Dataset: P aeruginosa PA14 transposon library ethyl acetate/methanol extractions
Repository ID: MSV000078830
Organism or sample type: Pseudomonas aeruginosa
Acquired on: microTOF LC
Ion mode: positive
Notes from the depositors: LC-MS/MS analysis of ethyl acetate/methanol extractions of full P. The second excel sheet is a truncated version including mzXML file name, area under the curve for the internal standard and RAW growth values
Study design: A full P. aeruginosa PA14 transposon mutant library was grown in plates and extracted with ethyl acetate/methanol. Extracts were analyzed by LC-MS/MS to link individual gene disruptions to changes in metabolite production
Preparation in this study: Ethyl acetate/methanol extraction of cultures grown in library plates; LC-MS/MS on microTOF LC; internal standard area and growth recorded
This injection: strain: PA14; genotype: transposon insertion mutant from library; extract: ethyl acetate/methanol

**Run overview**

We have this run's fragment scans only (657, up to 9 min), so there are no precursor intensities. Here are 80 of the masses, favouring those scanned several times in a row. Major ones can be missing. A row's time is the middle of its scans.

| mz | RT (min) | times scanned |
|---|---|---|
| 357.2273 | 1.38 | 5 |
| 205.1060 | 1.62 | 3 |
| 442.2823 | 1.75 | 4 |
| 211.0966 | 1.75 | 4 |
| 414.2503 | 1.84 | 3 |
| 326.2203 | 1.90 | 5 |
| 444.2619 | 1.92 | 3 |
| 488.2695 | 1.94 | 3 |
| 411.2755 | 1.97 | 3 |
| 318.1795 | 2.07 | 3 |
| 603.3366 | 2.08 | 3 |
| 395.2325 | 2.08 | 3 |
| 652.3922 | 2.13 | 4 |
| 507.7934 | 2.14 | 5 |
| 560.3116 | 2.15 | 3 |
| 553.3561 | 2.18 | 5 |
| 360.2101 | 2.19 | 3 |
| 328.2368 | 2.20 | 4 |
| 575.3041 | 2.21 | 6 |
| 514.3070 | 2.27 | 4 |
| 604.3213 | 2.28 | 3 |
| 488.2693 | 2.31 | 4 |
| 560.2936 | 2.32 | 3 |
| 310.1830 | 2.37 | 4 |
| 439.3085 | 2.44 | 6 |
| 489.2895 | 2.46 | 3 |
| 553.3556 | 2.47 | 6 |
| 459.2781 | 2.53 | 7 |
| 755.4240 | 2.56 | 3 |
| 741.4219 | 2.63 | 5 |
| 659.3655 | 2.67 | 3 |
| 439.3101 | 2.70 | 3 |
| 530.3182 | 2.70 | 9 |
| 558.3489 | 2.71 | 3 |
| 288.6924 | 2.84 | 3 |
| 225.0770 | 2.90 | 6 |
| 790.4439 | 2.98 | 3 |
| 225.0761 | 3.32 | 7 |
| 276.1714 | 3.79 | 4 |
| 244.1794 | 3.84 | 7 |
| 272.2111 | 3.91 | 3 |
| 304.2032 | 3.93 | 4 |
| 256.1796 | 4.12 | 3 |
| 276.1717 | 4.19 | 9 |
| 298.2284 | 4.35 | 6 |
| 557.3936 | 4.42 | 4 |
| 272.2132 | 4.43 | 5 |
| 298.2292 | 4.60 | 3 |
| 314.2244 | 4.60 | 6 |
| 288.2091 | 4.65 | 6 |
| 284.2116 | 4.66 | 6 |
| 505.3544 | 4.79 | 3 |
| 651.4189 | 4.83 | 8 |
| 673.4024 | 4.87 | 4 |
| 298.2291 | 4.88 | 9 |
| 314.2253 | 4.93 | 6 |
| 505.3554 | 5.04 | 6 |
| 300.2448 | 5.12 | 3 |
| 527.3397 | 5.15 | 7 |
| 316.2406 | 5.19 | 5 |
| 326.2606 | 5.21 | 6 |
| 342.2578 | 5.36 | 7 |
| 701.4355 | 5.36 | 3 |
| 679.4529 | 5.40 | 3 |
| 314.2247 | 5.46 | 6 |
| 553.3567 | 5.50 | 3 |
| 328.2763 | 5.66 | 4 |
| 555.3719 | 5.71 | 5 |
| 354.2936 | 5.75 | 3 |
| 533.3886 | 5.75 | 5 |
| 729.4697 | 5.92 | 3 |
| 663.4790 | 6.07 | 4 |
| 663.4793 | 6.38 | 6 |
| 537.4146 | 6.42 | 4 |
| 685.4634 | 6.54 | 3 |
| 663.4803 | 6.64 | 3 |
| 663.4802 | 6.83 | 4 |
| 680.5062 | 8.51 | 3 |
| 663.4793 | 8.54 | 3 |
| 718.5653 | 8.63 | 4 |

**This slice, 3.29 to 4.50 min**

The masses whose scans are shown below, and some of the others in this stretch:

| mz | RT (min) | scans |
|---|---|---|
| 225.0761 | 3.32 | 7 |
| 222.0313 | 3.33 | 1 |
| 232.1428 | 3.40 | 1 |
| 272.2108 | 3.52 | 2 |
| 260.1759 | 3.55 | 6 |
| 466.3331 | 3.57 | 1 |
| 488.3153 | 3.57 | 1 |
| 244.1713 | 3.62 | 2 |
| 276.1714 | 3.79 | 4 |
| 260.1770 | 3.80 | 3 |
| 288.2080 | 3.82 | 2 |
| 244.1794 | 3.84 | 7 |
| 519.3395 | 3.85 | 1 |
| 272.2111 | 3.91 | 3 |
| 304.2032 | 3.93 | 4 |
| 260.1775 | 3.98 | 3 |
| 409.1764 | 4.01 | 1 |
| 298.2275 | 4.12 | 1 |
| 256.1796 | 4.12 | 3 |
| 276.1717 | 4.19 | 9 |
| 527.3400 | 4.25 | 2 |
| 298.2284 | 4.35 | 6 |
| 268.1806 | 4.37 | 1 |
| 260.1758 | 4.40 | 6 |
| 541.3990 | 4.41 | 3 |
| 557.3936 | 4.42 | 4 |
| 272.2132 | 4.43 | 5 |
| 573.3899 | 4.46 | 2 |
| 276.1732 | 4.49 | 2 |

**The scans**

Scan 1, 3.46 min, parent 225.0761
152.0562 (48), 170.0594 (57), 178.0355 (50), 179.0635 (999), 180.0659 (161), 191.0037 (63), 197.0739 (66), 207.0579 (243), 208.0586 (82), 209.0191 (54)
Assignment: Best ion formula, uncertain: C12H9N4O+. Much of the strong signal is not assigned to this ion.

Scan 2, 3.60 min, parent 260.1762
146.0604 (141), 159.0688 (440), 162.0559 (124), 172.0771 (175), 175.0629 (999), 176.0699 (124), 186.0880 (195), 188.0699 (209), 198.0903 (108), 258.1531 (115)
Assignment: Likely calcium adduct ion: CaC15H26N+. Confidence 0.82.

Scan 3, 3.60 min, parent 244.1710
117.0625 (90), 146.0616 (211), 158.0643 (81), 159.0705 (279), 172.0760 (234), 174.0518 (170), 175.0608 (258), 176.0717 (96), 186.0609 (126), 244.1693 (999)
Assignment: Best ion formula, uncertain: C16H22NO+. A better scan would help confirm this.

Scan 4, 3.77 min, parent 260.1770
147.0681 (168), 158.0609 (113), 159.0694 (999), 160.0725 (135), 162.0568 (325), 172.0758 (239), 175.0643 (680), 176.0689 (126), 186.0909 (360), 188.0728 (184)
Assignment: Best ion formula, uncertain: C15H22N3O+. This spectrum alone may not be enough to confirm it. Confidence 0.63.
Peaks: 158.0609 = C10H8NO+ | 172.0758 = C11H10NO+ loss of C4H12N2 | 186.0909 = C12H12NO+ loss of C3H10N2
Ranked candidates for C15H21N3O [M+H]+: NC(=O)CCCCCCCc1nc2ccccc2[nH]1 (in silico) (0.10) | not listed (0.90)

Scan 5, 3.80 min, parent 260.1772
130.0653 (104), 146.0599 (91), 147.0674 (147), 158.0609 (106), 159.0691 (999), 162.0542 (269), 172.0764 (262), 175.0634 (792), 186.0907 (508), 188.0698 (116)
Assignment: Best ion formula, uncertain: C15H22N3O+. This spectrum alone may not be enough to confirm it. Confidence 0.54.
Peaks: 130.0653 = C9H8N+ | 146.0599 = C9H8NO+ | 158.0609 = C10H8NO+ | 172.0764 = C11H10NO+ loss of C4H12N2 | 186.0907 = C12H12NO+ loss of C3H10N2

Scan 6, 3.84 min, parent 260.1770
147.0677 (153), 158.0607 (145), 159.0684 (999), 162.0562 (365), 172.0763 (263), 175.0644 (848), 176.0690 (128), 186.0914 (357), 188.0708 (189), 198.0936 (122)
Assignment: Best ion formula, uncertain: C15H22N3O+. This spectrum alone may not be enough to confirm it. Confidence 0.63.
Peaks: 158.0607 = C10H8NO+ | 172.0763 = C11H10NO+ loss of C4H12N2 | 186.0914 = C12H12NO+ loss of C3H10N2
Ranked candidates for C15H21N3O [M+H]+: NC(=O)CCCCCCCc1nc2ccccc2[nH]1 (in silico) (0.10) | not listed (0.90)

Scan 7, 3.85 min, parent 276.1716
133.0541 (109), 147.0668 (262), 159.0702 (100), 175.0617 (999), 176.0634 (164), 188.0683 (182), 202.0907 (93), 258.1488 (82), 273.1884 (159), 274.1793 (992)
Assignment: Likely calcium adduct ion: CaC16H28O+. Confidence 0.73.

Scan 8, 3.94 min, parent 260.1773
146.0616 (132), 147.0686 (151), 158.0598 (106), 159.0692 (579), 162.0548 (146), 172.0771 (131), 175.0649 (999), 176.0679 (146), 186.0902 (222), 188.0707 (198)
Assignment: Best ion formula, uncertain: C15H22N3O+. This spectrum alone may not be enough to confirm it.

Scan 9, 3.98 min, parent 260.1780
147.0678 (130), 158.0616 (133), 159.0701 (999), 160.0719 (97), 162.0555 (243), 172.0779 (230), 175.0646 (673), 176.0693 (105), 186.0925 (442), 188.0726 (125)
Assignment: Best ion formula, uncertain: C15H22N3O+. This spectrum alone may not be enough to confirm it.

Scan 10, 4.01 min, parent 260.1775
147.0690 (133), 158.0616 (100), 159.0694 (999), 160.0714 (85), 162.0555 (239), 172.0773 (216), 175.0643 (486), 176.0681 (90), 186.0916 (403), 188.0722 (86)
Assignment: Best ion formula, uncertain: C15H22N3O+. This spectrum alone may not be enough to confirm it. Confidence 0.65.
Peaks: 158.0616 = C10H8NO+ | 172.0773 = C11H10NO+ loss of C4H12N2 | 186.0916 = C12H12NO+ loss of C3H10N2
Ranked candidates for C15H21N3O [M+H]+: NC(=O)CCCCCCCc1nc2ccccc2[nH]1 (in silico) (0.10) | not listed (0.90)

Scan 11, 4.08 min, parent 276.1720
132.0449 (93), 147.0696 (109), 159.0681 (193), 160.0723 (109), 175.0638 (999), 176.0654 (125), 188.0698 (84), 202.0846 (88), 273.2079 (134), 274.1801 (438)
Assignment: Best ion formula, uncertain: C15H22N3O2+. This spectrum alone may not be enough to confirm it. Confidence 0.55.
Peaks: 132.0449 = C8H6NO+ | 188.0698 = C11H10NO2+ loss of C4H12N2 | 202.0846 = C12H12NO2+ loss of C3H10N2
Ranked candidates for C15H21N3O2 [M+H]+: 3-(4-aminobutyl)-6-benzylpiperazine-2,5-dione, NCCCCC1NC(=O)C(Cc2ccccc2)NC1=O (0.14) | not listed (0.86)

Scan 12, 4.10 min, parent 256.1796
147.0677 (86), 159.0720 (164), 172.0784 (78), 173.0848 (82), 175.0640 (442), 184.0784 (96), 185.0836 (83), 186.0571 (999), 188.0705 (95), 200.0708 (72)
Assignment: Likely calcium adduct ion: CaC12H28N2O+. A better scan would help confirm this. Confidence 0.54.

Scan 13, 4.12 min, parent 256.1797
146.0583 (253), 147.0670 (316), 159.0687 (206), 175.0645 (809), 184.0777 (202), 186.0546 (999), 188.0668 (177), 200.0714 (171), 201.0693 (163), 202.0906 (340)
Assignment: Likely calcium adduct ion: CaC12H28N2O+. A better scan would help confirm this. Confidence 0.57.

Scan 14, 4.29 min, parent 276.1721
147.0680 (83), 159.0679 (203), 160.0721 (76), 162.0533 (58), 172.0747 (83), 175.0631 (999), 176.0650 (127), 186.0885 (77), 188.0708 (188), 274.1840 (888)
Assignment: Best ion formula, uncertain: C15H22N3O2+. This spectrum alone may not be enough to confirm it. Confidence 0.55.
Peaks: 162.0533 = C9H8NO2+ | 172.0747 = C11H10NO+ | 188.0708 = C11H10NO2+ loss of C4H12N2
Ranked candidates for C15H21N3O2 [M+H]+: 3-(4-aminobutyl)-6-benzylpiperazine-2,5-dione, NCCCCC1NC(=O)C(Cc2ccccc2)NC1=O (0.12) | not listed (0.88)

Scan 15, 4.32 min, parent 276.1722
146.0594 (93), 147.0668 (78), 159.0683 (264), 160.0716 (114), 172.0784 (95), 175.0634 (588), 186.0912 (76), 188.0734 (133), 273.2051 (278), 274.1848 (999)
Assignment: Best ion formula, uncertain: C15H22N3O2+. This spectrum alone may not be enough to confirm it. Much of the strong signal is not assigned to this ion.

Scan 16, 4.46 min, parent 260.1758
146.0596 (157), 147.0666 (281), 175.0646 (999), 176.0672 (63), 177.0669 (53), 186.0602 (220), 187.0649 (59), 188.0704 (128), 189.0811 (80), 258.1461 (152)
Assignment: Likely calcium adduct ion: CaC11H28N2O2+. Confidence 0.64.

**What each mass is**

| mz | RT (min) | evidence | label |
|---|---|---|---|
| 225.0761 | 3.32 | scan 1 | tentatively C12H9N4O+ (the spectrum may be mixed) |
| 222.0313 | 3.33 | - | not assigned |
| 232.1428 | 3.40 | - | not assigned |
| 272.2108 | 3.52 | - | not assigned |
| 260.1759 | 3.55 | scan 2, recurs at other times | probably a calcium adduct ion (perhaps background, or a peak's tail) |
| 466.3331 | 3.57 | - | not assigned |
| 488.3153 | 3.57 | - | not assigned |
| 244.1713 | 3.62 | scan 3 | tentatively C16H22NO+ |
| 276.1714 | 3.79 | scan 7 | probably a calcium adduct ion |
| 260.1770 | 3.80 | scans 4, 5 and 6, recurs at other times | tentatively C15H22N3O+ (perhaps background, or a peak's tail) |
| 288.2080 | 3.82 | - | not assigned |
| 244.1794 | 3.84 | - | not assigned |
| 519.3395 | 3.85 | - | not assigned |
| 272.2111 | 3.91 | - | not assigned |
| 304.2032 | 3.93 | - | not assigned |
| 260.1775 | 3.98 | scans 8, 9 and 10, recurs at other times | tentatively C15H22N3O+ (perhaps background, or a peak's tail) |
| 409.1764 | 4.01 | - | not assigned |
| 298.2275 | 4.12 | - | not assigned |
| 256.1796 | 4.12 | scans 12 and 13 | probably a calcium adduct ion |
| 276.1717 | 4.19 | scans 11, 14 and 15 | tentatively C15H22N3O2+ |
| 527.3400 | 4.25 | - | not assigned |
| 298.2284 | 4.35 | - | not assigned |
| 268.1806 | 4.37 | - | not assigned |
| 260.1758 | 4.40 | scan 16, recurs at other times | probably a calcium adduct ion (perhaps background, or a peak's tail) |
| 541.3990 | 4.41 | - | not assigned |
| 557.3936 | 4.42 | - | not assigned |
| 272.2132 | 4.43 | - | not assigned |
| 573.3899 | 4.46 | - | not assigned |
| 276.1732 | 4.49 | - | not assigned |